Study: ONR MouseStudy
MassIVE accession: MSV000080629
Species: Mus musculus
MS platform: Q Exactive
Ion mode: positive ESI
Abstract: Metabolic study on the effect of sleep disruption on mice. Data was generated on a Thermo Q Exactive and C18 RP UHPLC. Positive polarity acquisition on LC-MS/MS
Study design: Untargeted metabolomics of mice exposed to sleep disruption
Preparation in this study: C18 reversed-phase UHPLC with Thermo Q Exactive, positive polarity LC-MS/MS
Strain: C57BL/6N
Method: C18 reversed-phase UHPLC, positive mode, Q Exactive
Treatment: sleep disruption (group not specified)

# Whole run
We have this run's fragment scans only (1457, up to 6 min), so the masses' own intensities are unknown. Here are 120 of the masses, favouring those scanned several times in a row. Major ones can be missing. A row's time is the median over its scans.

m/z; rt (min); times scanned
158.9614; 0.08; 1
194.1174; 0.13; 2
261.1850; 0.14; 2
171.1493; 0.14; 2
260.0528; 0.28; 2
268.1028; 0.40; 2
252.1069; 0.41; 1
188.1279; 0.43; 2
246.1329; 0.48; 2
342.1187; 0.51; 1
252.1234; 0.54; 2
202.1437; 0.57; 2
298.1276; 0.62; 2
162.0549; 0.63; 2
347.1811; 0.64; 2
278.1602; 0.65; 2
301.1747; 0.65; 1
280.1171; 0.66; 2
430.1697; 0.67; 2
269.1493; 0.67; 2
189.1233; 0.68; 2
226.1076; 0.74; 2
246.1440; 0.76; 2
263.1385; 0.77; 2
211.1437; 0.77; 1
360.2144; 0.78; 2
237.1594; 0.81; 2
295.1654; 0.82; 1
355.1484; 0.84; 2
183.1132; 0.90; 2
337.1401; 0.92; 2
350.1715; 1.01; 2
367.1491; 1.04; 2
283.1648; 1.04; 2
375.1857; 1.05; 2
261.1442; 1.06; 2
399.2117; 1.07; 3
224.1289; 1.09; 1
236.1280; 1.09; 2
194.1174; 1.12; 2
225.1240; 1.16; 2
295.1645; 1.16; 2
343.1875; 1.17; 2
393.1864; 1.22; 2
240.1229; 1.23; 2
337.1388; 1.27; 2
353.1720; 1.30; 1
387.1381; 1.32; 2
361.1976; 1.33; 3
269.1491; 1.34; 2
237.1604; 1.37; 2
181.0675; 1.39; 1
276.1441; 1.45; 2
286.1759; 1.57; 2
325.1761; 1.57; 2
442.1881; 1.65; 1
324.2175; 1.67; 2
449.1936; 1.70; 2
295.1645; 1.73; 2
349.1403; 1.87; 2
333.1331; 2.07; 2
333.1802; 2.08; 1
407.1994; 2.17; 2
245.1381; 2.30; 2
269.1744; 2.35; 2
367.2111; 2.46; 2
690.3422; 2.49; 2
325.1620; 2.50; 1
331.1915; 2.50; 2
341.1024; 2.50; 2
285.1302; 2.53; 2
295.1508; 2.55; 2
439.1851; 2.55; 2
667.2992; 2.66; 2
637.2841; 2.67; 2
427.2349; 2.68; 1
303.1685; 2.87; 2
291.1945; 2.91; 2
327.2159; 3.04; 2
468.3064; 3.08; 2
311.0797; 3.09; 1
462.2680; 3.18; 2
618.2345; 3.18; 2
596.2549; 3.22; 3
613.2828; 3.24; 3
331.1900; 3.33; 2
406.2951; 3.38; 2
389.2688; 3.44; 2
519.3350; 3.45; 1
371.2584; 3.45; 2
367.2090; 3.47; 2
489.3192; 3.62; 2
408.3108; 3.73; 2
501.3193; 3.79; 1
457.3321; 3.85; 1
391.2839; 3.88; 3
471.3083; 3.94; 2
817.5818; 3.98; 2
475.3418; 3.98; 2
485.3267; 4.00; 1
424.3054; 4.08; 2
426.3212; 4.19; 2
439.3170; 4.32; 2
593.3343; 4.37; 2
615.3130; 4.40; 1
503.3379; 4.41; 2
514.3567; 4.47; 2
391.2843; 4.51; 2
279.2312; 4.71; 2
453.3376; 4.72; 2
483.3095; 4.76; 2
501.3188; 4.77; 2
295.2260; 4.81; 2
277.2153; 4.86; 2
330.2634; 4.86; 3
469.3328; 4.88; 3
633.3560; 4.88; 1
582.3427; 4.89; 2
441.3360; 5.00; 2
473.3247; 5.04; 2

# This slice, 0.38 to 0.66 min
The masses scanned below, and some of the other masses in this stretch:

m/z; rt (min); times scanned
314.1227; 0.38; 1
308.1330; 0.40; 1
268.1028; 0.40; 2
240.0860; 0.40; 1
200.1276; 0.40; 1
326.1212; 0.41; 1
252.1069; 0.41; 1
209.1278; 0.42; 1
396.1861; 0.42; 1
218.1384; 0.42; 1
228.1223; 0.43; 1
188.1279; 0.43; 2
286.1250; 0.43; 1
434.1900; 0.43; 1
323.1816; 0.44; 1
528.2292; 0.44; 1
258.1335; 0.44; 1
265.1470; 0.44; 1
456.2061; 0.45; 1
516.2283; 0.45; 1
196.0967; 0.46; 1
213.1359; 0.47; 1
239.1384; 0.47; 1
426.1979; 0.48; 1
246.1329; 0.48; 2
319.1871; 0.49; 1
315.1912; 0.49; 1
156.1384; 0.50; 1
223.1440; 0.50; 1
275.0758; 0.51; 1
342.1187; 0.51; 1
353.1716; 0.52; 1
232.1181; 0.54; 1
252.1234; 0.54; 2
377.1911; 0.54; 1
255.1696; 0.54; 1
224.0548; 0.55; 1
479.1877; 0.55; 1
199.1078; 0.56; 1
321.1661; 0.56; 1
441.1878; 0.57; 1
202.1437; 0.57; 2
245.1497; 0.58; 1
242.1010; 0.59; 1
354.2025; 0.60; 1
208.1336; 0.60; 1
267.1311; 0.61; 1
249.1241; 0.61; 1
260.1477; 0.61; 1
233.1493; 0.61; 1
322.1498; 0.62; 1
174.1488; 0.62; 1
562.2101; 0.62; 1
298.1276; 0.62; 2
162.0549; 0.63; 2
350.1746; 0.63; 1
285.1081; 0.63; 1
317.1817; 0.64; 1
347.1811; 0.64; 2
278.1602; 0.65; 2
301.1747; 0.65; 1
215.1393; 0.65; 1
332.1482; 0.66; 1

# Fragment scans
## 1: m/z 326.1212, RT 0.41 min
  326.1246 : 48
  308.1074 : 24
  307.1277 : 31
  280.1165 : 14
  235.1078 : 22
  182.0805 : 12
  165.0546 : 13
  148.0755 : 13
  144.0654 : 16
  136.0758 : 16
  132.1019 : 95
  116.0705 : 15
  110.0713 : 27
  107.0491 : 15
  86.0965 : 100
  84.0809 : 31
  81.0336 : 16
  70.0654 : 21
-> Ion formula C15H20NO7+; adduct and structure open.
Possible structures for C15H21NO8 [M+H-H2O]+ (probability):
- N-Fructosyl tyrosine, O=C(O)C(Cc1ccc(O)cc1)NCC1(O)OC(CO)C(O)C1O: 8%
- N-(1-deoxy-fructopyranos-1-yl)-tyrosine betaine, O=C(O)C(Cc1ccc(O)cc1)NCC1(O)OCC(O)C(O)C1O: 6%
- O=C(O)C(Cc1ccc(O)cc1)NCC(=O)C(O)C(O)C(O)CO: 4%
- not listed: 82%
Peaks:
- 326.1246 C15H20NO7+ (precursor)
- 280.1165 C14H18NO5+ (CH2O2 lost)
- 182.0805 C9H12NO3+ (C6H8O4 lost)
- 165.0546 C9H9O3+ (C6H11NO4 lost)
- 148.0755 C9H10NO+ (C6H10O6 lost)
- 144.0654 C6H10NO3+ (C9H10O4 lost)
- 136.0758 C8H10NO+ (C7H10O6 lost)
- 132.1019 C6H14NO2+ (C9H6O5 lost)
- 116.0705 C5H10NO2+
- 107.0491 C7H7O+
- 86.0965 C5H12N+
- 84.0809 C5H10N+
- 81.0336 C5H5O+
- 70.0654 C4H8N+

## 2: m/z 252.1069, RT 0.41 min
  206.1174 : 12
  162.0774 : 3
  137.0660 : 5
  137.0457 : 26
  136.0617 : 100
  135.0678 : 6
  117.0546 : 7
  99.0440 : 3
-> [M+H]+ of C10H13N5O3; best candidate, uncertain: Deoxyadenosine, Nc1ncnc2c1ncn2C1CC(O)C(CO)O1. Likely class: Purine nucleosides.
Possible structures for C10H13N5O3 [M+H]+ (probability):
- Deoxyadenosine, Nc1ncnc2c1ncn2C1CC(O)C(CO)O1: 68%
- not listed: 32%
Peaks:
- 137.0457 C5H5N4O+ (C5H9NO2 lost)
- 136.0617 C5H6N5+ (C5H8O3 lost)
- 117.0546 C5H9O3+ (C5H5N5 lost)

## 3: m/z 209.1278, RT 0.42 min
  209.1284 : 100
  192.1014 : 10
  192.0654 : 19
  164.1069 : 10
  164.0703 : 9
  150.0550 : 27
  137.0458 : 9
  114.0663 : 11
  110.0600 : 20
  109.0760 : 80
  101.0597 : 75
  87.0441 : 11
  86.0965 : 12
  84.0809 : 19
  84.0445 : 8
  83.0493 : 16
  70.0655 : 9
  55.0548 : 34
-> Ion formula probably C11H17N2O2+.
Peaks:
- 209.1284 C11H17N2O2+ (precursor)
- 192.1014 C11H14NO2+ (NH3 lost)
- 164.1069 C10H14NO+ (CH3NO lost)
- 164.0703 C9H10NO2+ (C2H7N lost)
- 150.0550 C8H8NO2+ (C3H9N lost)
- 110.0600 C6H8NO+ (C5H9NO lost)
- 109.0760 C6H9N2+ (C5H8O2 lost)
- 101.0597 C5H9O2+ (C6H8N2 lost)
- 87.0441 C4H7O2+ (C7H10N2 lost)
- 86.0965 C5H12N+ (C6H5NO2 lost)
- 84.0809 C5H10N+ (C6H7NO2 lost)
- 84.0445 C4H6NO+ (C7H11NO lost)
- 83.0493 C5H7O+ (C6H10N2O lost)
- 70.0655 C4H8N+ (C7H9NO2 lost)
- 55.0548 C4H7+ (C7H10N2O2 lost)

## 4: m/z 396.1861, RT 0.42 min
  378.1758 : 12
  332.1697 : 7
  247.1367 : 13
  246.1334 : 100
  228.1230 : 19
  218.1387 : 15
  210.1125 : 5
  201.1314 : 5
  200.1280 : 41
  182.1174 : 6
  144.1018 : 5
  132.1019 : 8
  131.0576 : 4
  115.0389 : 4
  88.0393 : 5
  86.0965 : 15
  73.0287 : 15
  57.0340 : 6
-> C16H30NO10+; most likely C16H29NO10 as [M+H]+. No structure assigned.
Peaks:
- 378.1758 C16H28NO9+ (H2O lost)
- 332.1697 C15H26NO7+ (CH2O2 + H2O lost)
- 246.1334 C11H20NO5+ (C5H10O5 lost)
- 228.1230 C11H18NO4+ (C5H12O6 lost)
- 218.1387 C10H20NO4+ (C6H10O6 lost)
- 210.1125 C11H16NO3+
- 200.1280 C10H18NO3+ (C6H12O7 lost)
- 182.1174 C10H16NO2+
- 144.1018 C7H14NO2+
- 132.1019 C6H14NO2+
- 115.0389 C5H7O3+
- 88.0393 C3H6NO2+
- 86.0965 C5H12N+
- 73.0287 C3H5O2+
- 57.0340 C3H5O+

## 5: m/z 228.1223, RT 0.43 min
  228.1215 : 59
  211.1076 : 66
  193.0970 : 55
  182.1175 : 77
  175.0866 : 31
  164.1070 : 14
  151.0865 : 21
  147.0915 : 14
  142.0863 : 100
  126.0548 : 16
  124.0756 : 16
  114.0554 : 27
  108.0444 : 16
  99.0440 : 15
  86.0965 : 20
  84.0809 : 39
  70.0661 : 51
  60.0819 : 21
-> C11H18NO4+; most likely C11H17NO4 as [M+H]+. No structure assigned.
Peaks:
- 228.1215 C11H18NO4+ (precursor)
- 182.1175 C10H16NO2+ (CH2O2 lost)
- 164.1070 C10H14NO+ (CH2O2 + H2O lost)
- 142.0863 C7H12NO2+ (C4H6O2 lost)
- 126.0548 C6H8NO2+ (C5H10O2 lost)
- 124.0756 C7H10NO+ (C4H8O3 lost)
- 114.0554 C5H8NO2+ (C6H10O2 lost)
- 108.0444 C6H6NO+ (C5H12O3 lost)
- 99.0440 C5H7O2+ (C6H11NO2 lost)
- 86.0965 C5H12N+ (C6H6O4 lost)
- 84.0809 C5H10N+ (C6H8O4 lost)
- 70.0661 C4H8N+ (C7H10O4 lost)

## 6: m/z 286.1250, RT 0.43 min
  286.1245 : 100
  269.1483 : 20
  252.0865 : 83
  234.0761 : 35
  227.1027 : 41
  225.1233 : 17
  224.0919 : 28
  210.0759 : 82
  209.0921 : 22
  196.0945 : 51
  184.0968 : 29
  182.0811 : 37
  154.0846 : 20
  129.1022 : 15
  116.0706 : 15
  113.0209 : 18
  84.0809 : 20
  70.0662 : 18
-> Fragments with one fitting formula: 116.0706 C5H10NO2+, 84.0809 C5H10N+, 70.0662 C4H8N+.

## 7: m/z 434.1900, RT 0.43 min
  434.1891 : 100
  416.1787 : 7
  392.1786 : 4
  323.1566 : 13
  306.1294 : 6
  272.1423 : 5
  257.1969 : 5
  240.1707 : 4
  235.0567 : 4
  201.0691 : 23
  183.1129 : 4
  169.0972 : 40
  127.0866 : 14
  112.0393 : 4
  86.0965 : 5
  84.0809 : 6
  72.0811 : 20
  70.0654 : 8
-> C17H32N5O4S2+; most likely C17H31N5O4S2 as [M+H]+. No structure assigned.
Peaks:
- 434.1891 C17H32N5O4S2+ (precursor)
- 416.1787 C17H30N5O3S2+ (H2O lost)
- 392.1786 C15H30N5O3S2+ (C2H2O lost)
- 323.1566 C12H27N4O2S2+ (C5H5NO2 lost)
- 306.1294 C12H24N3O2S2+ (C5H8N2O2 lost)
- 272.1423 C12H22N3O2S+ (C5H10N2O2S lost)
- 257.1969 C12H25N4O2+ (C5H7NO2S2 lost)
- 240.1707 C12H22N3O2+ (C5H10N2O2S2 lost)
- 183.1129 C9H15N2O2+
- 169.0972 C8H13N2O2+
- 127.0866 C6H11N2O+
- 112.0393 C5H6NO2+
- 86.0965 C5H12N+
- 84.0809 C5H10N+
- 72.0811 C4H10N+
- 70.0654 C4H8N+

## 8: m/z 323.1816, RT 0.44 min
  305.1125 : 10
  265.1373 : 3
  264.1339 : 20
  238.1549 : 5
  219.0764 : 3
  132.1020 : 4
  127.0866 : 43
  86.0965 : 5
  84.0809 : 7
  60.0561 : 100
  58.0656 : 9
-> Ion formula probably C14H23N6O3+.
Peaks:
- 264.1339 C13H18N3O3+ (CH5N3 lost)
- 238.1549 C12H20N3O2+ (C2H3N3O lost)
- 127.0866 C6H11N2O+ (C8H12N4O2 lost)
- 86.0965 C5H12N+
- 84.0809 C5H10N+
- 58.0656 C3H8N+

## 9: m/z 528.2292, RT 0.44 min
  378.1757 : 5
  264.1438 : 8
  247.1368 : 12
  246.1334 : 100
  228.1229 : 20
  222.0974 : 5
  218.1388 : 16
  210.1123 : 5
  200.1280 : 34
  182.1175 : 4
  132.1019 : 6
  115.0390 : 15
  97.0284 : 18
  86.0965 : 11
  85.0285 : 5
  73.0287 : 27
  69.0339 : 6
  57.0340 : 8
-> Ion formula C21H38NO14+; adduct and structure open.
Peaks:
- 378.1757 C16H28NO9+ (C5H10O5 lost)
- 264.1438 C11H22NO6+
- 246.1334 C11H20NO5+
- 228.1229 C11H18NO4+
- 222.0974 C8H16NO6+
- 218.1388 C10H20NO4+
- 210.1123 C11H16NO3+
- 200.1280 C10H18NO3+
- 182.1175 C10H16NO2+
- 132.1019 C6H14NO2+
- 115.0390 C5H7O3+
- 97.0284 C5H5O2+
- 86.0965 C5H12N+
- 85.0285 C4H5O2+
- 73.0287 C3H5O2+
- 69.0339 C4H5O+
- 57.0340 C3H5O+

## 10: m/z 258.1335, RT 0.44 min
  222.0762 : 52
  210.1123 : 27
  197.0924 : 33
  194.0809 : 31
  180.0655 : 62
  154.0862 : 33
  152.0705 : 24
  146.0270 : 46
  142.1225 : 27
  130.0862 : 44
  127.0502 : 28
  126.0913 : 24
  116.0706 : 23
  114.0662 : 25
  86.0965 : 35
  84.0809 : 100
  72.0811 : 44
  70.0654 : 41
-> C12H20NO5+; most likely C12H19NO5 as [M+H]+. No structure assigned.
Peaks:
- 210.1123 C11H16NO3+ (CH4O2 lost)
- 194.0809 C10H12NO3+
- 180.0655 C9H10NO3+
- 154.0862 C8H12NO2+ (C4H8O3 lost)
- 152.0705 C8H10NO2+ (C4H10O3 lost)
- 142.1225 C8H16NO+ (C4H4O4 lost)
- 130.0862 C6H12NO2+ (C6H8O3 lost)
- 126.0913 C7H12NO+ (C5H8O4 lost)
- 116.0706 C5H10NO2+ (C7H10O3 lost)
- 86.0965 C5H12N+ (C7H8O5 lost)
- 84.0809 C5H10N+ (C7H10O5 lost)
- 72.0811 C4H10N+ (C8H10O5 lost)
- 70.0654 C4H8N+ (C8H12O5 lost)

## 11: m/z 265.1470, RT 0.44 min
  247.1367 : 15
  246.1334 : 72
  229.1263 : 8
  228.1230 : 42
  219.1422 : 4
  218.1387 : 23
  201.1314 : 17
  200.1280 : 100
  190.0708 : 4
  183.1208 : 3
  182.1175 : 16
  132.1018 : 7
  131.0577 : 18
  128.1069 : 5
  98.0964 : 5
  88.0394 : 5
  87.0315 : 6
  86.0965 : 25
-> C11H22NO6+; most likely C11H21NO6 as [M+H]+. No structure assigned. Likely class: Carboxylic acids and derivatives. The selected precursor is its M+1 isotope peak.

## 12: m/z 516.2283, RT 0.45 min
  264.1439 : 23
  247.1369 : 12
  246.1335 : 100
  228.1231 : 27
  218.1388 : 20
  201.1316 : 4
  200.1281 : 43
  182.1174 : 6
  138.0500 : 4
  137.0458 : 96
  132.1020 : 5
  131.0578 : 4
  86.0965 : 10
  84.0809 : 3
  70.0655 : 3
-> Ion formula probably C20H38NO14+. This scan alone may not settle the call.
Peaks:
- 264.1439 C11H22NO6+
- 246.1335 C11H20NO5+
- 228.1231 C11H18NO4+
- 218.1388 C10H20NO4+
- 200.1281 C10H18NO3+
- 182.1174 C10H16NO2+
- 132.1020 C6H14NO2+
- 86.0965 C5H12N+

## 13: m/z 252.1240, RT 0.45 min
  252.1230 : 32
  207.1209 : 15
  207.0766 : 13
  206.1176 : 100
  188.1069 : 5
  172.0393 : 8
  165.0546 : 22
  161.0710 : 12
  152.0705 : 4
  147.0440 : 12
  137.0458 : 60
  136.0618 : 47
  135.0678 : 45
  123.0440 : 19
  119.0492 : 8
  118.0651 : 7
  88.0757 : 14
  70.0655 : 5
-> C13H18NO4+; most likely C13H17NO4 as [M+H]+. No structure assigned. Likely class: Carboxylic acids and derivatives.
Peaks:
- 252.1230 C13H18NO4+ (precursor)
- 206.1176 C12H16NO2+ (CH2O2 lost)
- 188.1069 C12H14NO+ (CH2O2 + H2O lost)
- 172.0393 C10H6NO2+
- 165.0546 C9H9O3+ (C4H9NO lost)
- 152.0705 C8H10NO2+ (C5H8O2 lost)
- 147.0440 C9H7O2+ (C4H11NO2 lost)
- 135.0678 C8H9NO+•
- 123.0440 C7H7O2+ (C6H11NO2 lost)
- 119.0492 C8H7O+ (C5H11NO3 lost)
- 118.0651 C8H8N+ (C5H10O4 lost)
- 88.0757 C4H10NO+ (C9H8O3 lost)
- 70.0655 C4H8N+ (C9H10O4 lost)

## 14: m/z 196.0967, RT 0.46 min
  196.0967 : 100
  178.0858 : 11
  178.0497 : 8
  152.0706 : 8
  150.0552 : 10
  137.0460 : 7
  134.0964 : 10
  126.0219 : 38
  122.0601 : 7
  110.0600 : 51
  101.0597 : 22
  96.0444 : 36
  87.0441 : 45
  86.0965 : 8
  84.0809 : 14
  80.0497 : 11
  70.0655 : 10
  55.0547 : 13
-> C10H14NO3+; most likely C10H13NO3 as [M+H]+. No structure assigned.
Peaks:
- 196.0967 C10H14NO3+ (precursor)
- 178.0858 C10H12NO2+ (H2O lost)
- 152.0706 C8H10NO2+ (C2H4O lost)
- 150.0552 C8H8NO2+ (C2H6O lost)
- 134.0964 C9H12N+ (CH2O3 lost)
- 122.0601 C7H8NO+ (C3H6O2 lost)
- 110.0600 C6H8NO+ (C4H6O2 lost)
- 101.0597 C5H9O2+ (C5H5NO lost)
- 96.0444 C5H6NO+ (C5H8O2 lost)
- 87.0441 C4H7O2+ (C6H7NO lost)
- 84.0809 C5H10N+ (C5H4O3 lost)
- 80.0497 C5H6N+ (C5H8O3 lost)
- 70.0655 C4H8N+ (C6H6O3 lost)
- 55.0547 C4H7+ (C6H7NO3 lost)

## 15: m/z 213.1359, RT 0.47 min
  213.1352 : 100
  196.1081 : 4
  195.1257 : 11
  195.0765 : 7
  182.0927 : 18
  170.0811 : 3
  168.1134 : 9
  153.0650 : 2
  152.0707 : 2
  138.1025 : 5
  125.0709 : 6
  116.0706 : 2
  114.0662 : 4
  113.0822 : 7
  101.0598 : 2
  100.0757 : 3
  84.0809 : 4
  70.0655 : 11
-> Ion formula probably C9H17N4O2+.
Peaks:
- 213.1352 C9H17N4O2+ (precursor)
- 196.1081 C9H14N3O2+ (NH3 lost)
- 182.0927 C8H12N3O2+ (CH5N lost)
- 168.1134 C8H14N3O+ (CH3NO lost)
- 153.0650 C7H9N2O2+ (C2H8N2 lost)
- 152.0707 C8H10NO2+ (CH7N3 lost)
- 138.1025 C7H12N3+ (C2H5NO2 lost)
- 125.0709 C6H9N2O+ (C3H8N2O lost)
- 116.0706 C5H10NO2+ (C4H7N3 lost)
- 114.0662 C4H8N3O+ (C5H9NO lost)
- 113.0822 C4H9N4+ (C5H8O2 lost)
- 101.0598 C5H9O2+ (C4H8N4 lost)
- 100.0757 C5H10NO+ (C4H7N3O lost)
- 84.0809 C5H10N+ (C4H7N3O2 lost)
- 70.0655 C4H8N+ (C5H9N3O2 lost)

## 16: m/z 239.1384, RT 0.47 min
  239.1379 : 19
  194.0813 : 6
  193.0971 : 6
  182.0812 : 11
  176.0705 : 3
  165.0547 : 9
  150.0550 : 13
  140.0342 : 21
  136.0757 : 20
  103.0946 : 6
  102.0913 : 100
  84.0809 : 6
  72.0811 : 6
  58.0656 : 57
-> Ion formula C12H19N2O3+; adduct and structure open. This scan alone may not settle the call.
Peaks:
- 239.1379 C12H19N2O3+ (precursor)
- 194.0813 C10H12NO3+ (C2H7N lost)
- 193.0971 C10H13N2O2+ (C2H6O lost)
- 182.0812 C9H12NO3+ (C3H7N lost)
- 165.0547 C9H9O3+ (C3H10N2 lost)
- 150.0550 C8H8NO2+ (C4H11NO lost)
- 140.0342 C6H6NO3+ (C6H13N lost)
- 136.0757 C8H10NO+ (C4H9NO2 lost)
- 102.0913 C5H12NO+ (C7H7NO2 lost)
- 84.0809 C5H10N+ (C7H9NO3 lost)
- 72.0811 C4H10N+ (C8H9NO3 lost)
- 58.0656 C3H8N+ (C9H11NO3 lost)

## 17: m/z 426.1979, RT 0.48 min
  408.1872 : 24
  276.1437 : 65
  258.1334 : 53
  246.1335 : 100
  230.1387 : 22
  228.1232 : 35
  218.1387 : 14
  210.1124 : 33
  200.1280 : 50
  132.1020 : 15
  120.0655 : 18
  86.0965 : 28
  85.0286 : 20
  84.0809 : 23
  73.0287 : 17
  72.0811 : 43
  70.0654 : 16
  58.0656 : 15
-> C17H32NO11+; most likely C17H31NO11 as [M+H]+. No structure assigned.
Peaks:
- 408.1872 C17H30NO10+ (H2O lost)
- 276.1437 C12H22NO6+ (C5H10O5 lost)
- 258.1334 C12H20NO5+ (C5H12O6 lost)
- 246.1335 C11H20NO5+ (C6H12O6 lost)
- 230.1387 C11H20NO4+ (C6H12O7 lost)
- 228.1232 C11H18NO4+ (C6H14O7 lost)
- 218.1387 C10H20NO4+
- 210.1124 C11H16NO3+
- 200.1280 C10H18NO3+
- 132.1020 C6H14NO2+
- 120.0655 C4H10NO3+
- 86.0965 C5H12N+
- 85.0286 C4H5O2+
- 84.0809 C5H10N+
- 73.0287 C3H5O2+
- 72.0811 C4H10N+
- 70.0654 C4H8N+
- 58.0656 C3H8N+

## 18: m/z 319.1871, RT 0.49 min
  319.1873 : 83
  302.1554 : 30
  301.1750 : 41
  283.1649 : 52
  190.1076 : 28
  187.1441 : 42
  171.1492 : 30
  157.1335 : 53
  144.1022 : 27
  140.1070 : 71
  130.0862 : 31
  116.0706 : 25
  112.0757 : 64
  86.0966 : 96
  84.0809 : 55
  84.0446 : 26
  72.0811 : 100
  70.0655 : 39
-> Ion formula probably C14H27N2O6+.
Peaks:
- 319.1873 C14H27N2O6+ (precursor)
- 301.1750 C14H25N2O5+ (H2O lost)
- 283.1649 C14H23N2O4+ (2 H2O lost)
- 190.1076 C8H16NO4+ (C6H11NO2 lost)
- 187.1441 C9H19N2O2+ (C5H8O4 lost)
- 171.1492 C9H19N2O+ (C5H8O5 lost)
- 157.1335 C8H17N2O+ (C6H10O5 lost)
- 144.1022 C7H14NO2+ (C7H13NO4 lost)
- 140.1070 C8H14NO+ (C6H13NO5 lost)
- 130.0862 C6H12NO2+ (C8H15NO4 lost)
- 116.0706 C5H10NO2+
- 112.0757 C6H10NO+
- 86.0966 C5H12N+
- 84.0809 C5H10N+
- 84.0446 C4H6NO+
- 72.0811 C4H10N+
- 70.0655 C4H8N+

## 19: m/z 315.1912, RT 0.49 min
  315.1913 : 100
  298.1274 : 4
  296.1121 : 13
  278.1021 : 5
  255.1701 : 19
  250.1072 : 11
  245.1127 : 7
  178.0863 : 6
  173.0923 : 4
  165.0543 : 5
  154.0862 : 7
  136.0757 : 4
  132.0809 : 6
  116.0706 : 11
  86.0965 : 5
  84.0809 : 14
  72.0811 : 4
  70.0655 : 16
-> Formula candidates: C15H27N2O5+ 0.19. Losses from the precursor: C2H4O2 to 255.1701. Fragments with one fitting formula: 132.0809 C9H10N+, 116.0706 C5H10NO2+, 86.0965 C5H12N+, 84.0809 C5H10N+, 72.0811 C4H10N+, 70.0655 C4H8N+.

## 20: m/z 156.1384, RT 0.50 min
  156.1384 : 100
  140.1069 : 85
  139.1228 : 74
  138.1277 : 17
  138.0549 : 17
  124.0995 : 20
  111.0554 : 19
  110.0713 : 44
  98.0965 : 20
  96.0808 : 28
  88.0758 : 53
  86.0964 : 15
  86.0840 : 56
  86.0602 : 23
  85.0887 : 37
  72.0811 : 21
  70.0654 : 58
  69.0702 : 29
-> C9H18NO+; most likely C9H17NO as [M+H]+. No structure assigned.
Peaks:
- 156.1384 C9H18NO+ (precursor)
- 140.1069 C8H14NO+ (CH4 lost)
- 138.1277 C9H16N+ (H2O lost)
- 98.0965 C6H12N+ (C3H6O lost)
- 96.0808 C6H10N+ (C3H8O lost)
- 88.0758 C4H10NO+ (C5H8 lost)
- 86.0964 C5H12N+ (C4H6O lost)
- 86.0602 C4H8NO+ (C5H10 lost)
- 72.0811 C4H10N+ (C5H8O lost)
- 70.0654 C4H8N+ (C5H10O lost)
- 69.0702 C5H9+ (C4H9NO lost)

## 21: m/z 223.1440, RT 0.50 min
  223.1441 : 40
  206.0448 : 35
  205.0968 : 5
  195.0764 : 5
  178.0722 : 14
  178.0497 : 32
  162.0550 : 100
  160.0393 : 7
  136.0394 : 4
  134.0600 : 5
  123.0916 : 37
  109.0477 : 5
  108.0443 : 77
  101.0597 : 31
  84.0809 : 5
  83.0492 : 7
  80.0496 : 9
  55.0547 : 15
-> Ion formula probably C12H19N2O2+. This scan alone may not settle the call.

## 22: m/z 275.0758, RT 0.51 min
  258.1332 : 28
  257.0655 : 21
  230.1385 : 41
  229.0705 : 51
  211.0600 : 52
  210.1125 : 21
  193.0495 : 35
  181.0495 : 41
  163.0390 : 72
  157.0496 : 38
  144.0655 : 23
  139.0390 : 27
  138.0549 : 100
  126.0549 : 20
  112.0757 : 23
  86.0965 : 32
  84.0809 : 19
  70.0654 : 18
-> C10H12N4NaO4+; most likely C10H12N4O4 as [M+Na]+. No structure assigned. This scan alone may not settle the call.
Possible structures for C10H12N4O4 [M+Na]+ (probability):
- Deoxyinosine, O=c1[nH]cnc2c1ncn2C1CC(O)C(CO)O1: 20%
- not listed: 80%
Peaks:
- 257.0655 C10H10N4NaO3+ (H2O lost)
- 229.0705 C9H10N4NaO2+ (CH2O2 lost)
- 211.0600 C9H8N4NaO+ (CH2O2 + H2O lost)
- 157.0496 C7H9O4+ (C3H3N4Na lost)
- 144.0655 C6H10NO3+ (C4H2N3NaO lost)
- 139.0390 C7H7O3+ (C3H5N4NaO lost)
- 138.0549 C7H8NO2+ (C3H4N3NaO2 lost)
- 126.0549 C6H8NO2+ (C4H4N3NaO2 lost)
- 112.0757 C6H10NO+ (C4H2N3NaO3 lost)
- 84.0809 C5H10N+ (C5H2N3NaO4 lost)
- 70.0654 C4H8N+

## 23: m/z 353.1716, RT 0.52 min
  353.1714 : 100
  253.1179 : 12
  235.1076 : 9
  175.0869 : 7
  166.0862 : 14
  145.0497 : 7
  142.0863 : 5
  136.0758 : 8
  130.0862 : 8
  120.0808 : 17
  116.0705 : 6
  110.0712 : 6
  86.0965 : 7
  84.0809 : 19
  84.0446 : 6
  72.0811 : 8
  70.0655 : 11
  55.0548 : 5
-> Ion formula probably C17H25N2O6+. The call may need more than this one scan.
Peaks:
- 353.1714 C17H25N2O6+ (precursor)
- 253.1179 C12H17N2O4+ (C5H8O2 lost)
- 235.1076 C12H15N2O3+ (C5H10O3 lost)
- 175.0869 C10H11N2O+ (C7H14O5 lost)
- 166.0862 C9H12NO2+ (C8H13NO4 lost)
- 145.0497 C6H9O4+
- 142.0863 C7H12NO2+
- 136.0758 C8H10NO+
- 130.0862 C6H12NO2+
- 120.0808 C8H10N+
- 116.0705 C5H10NO2+
- 86.0965 C5H12N+
- 84.0809 C5H10N+
- 84.0446 C4H6NO+
- 72.0811 C4H10N+
- 70.0655 C4H8N+
- 55.0548 C4H7+

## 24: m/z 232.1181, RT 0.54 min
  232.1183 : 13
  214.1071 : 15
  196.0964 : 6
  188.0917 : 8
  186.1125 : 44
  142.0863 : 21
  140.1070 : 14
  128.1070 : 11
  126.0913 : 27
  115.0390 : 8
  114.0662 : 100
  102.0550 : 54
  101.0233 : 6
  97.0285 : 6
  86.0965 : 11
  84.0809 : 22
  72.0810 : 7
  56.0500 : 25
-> C10H18NO5+; most likely C10H17NO5 as [M+H]+. No structure assigned. Likely class: Carboxylic acids and derivatives.
Peaks:
- 232.1183 C10H18NO5+ (precursor)
- 214.1071 C10H16NO4+ (H2O lost)
- 196.0964 C10H14NO3+ (2 H2O lost)
- 188.0917 C8H14NO4+ (C2H4O lost)
- 186.1125 C9H16NO3+ (CH2O2 lost)
- 142.0863 C7H12NO2+ (C3H6O3 lost)
- 140.1070 C8H14NO+ (C2H4O4 lost)
- 128.1070 C7H14NO+ (C3H4O4 lost)
- 126.0913 C7H12NO+ (C3H6O4 lost)
- 115.0390 C5H7O3+ (C5H11NO2 lost)
- 102.0550 C4H8NO2+ (C6H10O3 lost)
- 101.0233 C4H5O3+ (C6H13NO2 lost)
- 97.0285 C5H5O2+ (C5H13NO3 lost)
- 86.0965 C5H12N+ (C5H6O5 lost)
- 84.0809 C5H10N+ (C5H8O5 lost)
- 72.0810 C4H10N+ (C6H8O5 lost)
- 56.0500 C3H6N+ (C7H12O5 lost)

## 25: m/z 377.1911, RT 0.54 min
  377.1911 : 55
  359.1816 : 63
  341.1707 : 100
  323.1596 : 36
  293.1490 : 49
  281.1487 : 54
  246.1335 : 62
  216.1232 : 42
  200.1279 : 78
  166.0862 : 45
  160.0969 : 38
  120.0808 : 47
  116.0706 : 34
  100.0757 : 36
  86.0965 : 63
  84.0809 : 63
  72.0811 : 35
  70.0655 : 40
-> C16H29N2O8+; most likely C16H28N2O8 as [M+H]+. No structure assigned. This scan alone may not settle the call.
Peaks:
- 377.1911 C16H29N2O8+ (precursor)
- 359.1816 C16H27N2O7+ (H2O lost)
- 341.1707 C16H25N2O6+ (2 H2O lost)
- 323.1596 C16H23N2O5+ (3 H2O lost)
- 293.1490 C15H21N2O4+
- 281.1487 C14H21N2O4+
- 246.1335 C11H20NO5+ (C5H9NO3 lost)
- 216.1232 C10H18NO4+ (C6H11NO4 lost)
- 200.1279 C10H18NO3+ (C6H11NO5 lost)
- 166.0862 C9H12NO2+
- 160.0969 C7H14NO3+
- 120.0808 C8H10N+
- 116.0706 C5H10NO2+
- 100.0757 C5H10NO+
- 86.0965 C5H12N+
- 84.0809 C5H10N+
- 72.0811 C4H10N+
- 70.0655 C4H8N+

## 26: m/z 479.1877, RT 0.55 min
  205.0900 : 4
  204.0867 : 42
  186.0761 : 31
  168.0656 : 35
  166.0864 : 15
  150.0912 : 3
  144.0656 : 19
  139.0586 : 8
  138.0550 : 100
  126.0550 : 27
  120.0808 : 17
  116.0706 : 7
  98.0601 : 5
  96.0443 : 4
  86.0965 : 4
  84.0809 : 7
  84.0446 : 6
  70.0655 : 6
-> [M+H-H2O]+ of C19H32N2O13; probably (NAG)(NAM)-None, CC(=O)NC1C(OC2C(CO)OC(O)C(NC(C)=O)C2OC(C)C(=O)O)OC(CO)C(O)C1O or a near isomer.
Possible structures (probability):
- (NAG)(NAM)-None, CC(=O)NC1C(OC2C(CO)OC(O)C(NC(C)=O)C2OC(C)C(=O)O)OC(CO)C(O)C1O as [M+H-H2O]+: 47%
- (NAG)(anNAM)-None, CC(=O)NC1C(OC2C3COC(O3)C(NC(C)=O)C2OC(C)C(=O)O)OC(CO)C(O)C1O as [M+H]+: 7%
- beta-MurNAc-(1->4)-GlcpNAc, CC(=O)NC1C(O)OC(CO)C(OC2OC(CO)C(O)C(OC(C)C(=O)O)C2NC(C)=O)C1O as [M+H-H2O]+: 7%
- CC(=O)NC1C(OC(=O)C(C)OC2C(O)C(CO)OC(O)C2NC(C)=O)OC(CO)C(O)C1O as [M+H-H2O]+: 3%
- not listed: 36%
Peaks:
- 204.0867 C8H14NO5+
- 186.0761 C8H12NO4+
- 168.0656 C8H10NO3+
- 166.0864 C9H12NO2+
- 144.0656 C6H10NO3+
- 138.0550 C7H8NO2+
- 126.0550 C6H8NO2+
- 120.0808 C8H10N+
- 116.0706 C5H10NO2+
- 98.0601 C5H8NO+
- 84.0809 C5H10N+
- 84.0446 C4H6NO+
- 70.0655 C4H8N+

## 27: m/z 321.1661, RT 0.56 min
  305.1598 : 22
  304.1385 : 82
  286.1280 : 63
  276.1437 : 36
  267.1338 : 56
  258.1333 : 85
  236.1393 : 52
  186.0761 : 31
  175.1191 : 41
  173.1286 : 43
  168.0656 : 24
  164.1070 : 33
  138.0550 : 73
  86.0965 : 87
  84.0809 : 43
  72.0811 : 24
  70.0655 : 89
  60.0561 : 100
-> C13H25N2O7+; most likely C13H24N2O7 as [M+H]+. No structure assigned. This scan alone may not settle the call.
Peaks:
- 304.1385 C13H22NO7+ (NH3 lost)
- 286.1280 C13H20NO6+ (H2O + NH3 lost)
- 276.1437 C12H22NO6+ (CH3NO lost)
- 267.1338 C13H19N2O4+ (3 H2O lost)
- 258.1333 C12H20NO5+ (CH5NO2 lost)
- 186.0761 C8H12NO4+ (C5H13NO3 lost)
- 173.1286 C8H17N2O2+ (C5H8O5 lost)
- 168.0656 C8H10NO3+
- 164.1070 C10H14NO+
- 138.0550 C7H8NO2+
- 86.0965 C5H12N+
- 84.0809 C5H10N+
- 72.0811 C4H10N+
- 70.0655 C4H8N+

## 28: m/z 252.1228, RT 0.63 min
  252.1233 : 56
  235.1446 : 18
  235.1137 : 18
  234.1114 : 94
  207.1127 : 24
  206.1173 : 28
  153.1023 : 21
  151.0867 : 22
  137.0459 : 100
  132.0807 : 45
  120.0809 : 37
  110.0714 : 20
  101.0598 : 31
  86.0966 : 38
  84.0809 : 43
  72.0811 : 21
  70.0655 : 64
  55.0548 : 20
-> C13H18NO4+; most likely C13H17NO4 as [M+H]+. No structure assigned. This scan alone may not settle the call.
Peaks:
- 252.1233 C13H18NO4+ (precursor)
- 234.1114 C13H16NO3+ (H2O lost)
- 206.1173 C12H16NO2+ (CH2O2 lost)
- 132.0807 C9H10N+ (C4H8O4 lost)
- 120.0809 C8H10N+ (C5H8O4 lost)
- 101.0598 C5H9O2+ (C8H9NO2 lost)
- 86.0966 C5H12N+ (C8H6O4 lost)
- 84.0809 C5H10N+ (C8H8O4 lost)
- 72.0811 C4H10N+ (C9H8O4 lost)
- 70.0655 C4H8N+ (C9H10O4 lost)
- 55.0548 C4H7+ (C9H11NO4 lost)

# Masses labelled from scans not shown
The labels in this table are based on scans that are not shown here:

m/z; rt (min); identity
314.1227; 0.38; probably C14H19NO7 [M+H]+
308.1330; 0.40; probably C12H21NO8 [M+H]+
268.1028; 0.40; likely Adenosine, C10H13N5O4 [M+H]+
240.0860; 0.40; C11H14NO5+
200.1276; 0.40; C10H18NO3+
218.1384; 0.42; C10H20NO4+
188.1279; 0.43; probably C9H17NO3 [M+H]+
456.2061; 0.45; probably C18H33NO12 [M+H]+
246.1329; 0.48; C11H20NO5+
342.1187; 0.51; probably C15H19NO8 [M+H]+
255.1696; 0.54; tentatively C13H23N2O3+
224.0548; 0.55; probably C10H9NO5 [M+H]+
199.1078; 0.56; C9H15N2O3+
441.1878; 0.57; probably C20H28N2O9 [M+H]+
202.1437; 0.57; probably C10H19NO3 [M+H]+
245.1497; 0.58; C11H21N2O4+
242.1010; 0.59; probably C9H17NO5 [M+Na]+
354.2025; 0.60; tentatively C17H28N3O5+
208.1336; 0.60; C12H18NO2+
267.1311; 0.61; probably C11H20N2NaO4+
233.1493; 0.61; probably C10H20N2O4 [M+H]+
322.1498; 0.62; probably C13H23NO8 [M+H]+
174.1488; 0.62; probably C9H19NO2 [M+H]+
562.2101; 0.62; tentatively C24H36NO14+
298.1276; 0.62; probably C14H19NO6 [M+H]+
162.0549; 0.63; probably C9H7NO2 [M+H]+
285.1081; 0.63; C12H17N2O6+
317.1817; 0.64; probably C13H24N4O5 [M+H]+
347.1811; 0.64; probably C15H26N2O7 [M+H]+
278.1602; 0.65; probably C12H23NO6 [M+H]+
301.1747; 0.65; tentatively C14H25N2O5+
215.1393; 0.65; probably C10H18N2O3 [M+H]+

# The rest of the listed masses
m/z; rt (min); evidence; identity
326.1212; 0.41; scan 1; C15H20NO7+
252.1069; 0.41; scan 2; tentatively Deoxyadenosine, C10H13N5O3 [M+H]+
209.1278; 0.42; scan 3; tentatively C11H17N2O2+
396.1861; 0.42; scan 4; probably C16H29NO10 [M+H]+
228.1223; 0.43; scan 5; probably C11H17NO4 [M+H]+
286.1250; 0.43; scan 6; unassigned
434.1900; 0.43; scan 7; probably C17H31N5O4S2 [M+H]+
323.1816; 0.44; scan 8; tentatively C14H23N6O3+
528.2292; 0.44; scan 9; C21H38NO14+
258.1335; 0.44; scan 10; probably C12H19NO5 [M+H]+
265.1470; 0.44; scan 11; perhaps an isotope peak of C11H22NO6+
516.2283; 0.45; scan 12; tentatively C20H38NO14+
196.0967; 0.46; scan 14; probably C10H13NO3 [M+H]+
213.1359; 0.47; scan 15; tentatively C9H17N4O2+
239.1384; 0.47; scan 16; probably C12H19N2O3+
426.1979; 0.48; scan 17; probably C17H31NO11 [M+H]+
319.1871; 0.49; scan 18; tentatively C14H27N2O6+
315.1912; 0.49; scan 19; unassigned
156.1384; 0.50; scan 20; probably C9H17NO [M+H]+
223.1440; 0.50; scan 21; tentatively C12H19N2O2+
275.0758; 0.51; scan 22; probably C10H12N4O4 [M+Na]+
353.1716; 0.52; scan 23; tentatively C17H25N2O6+
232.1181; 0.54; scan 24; probably C10H17NO5 [M+H]+
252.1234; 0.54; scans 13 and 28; probably C13H17NO4 [M+H]+
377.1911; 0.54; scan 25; probably C16H28N2O8 [M+H]+
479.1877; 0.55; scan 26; likely (NAG)(NAM)-None or an isomer, C19H32N2O13 [M+H-H2O]+
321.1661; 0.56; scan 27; probably C13H24N2O7 [M+H]+
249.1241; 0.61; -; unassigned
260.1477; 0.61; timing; probably [M+H-H2O]+ of the molecule that gives 278.1602 (C12H23NO6)
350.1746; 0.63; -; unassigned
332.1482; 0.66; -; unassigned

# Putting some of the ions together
- At 0.65 min, 2 masses probably come from one molecule, C12H23NO6: 278.1602 [M+H]+ and 260.1477 [M+H-H2O]+.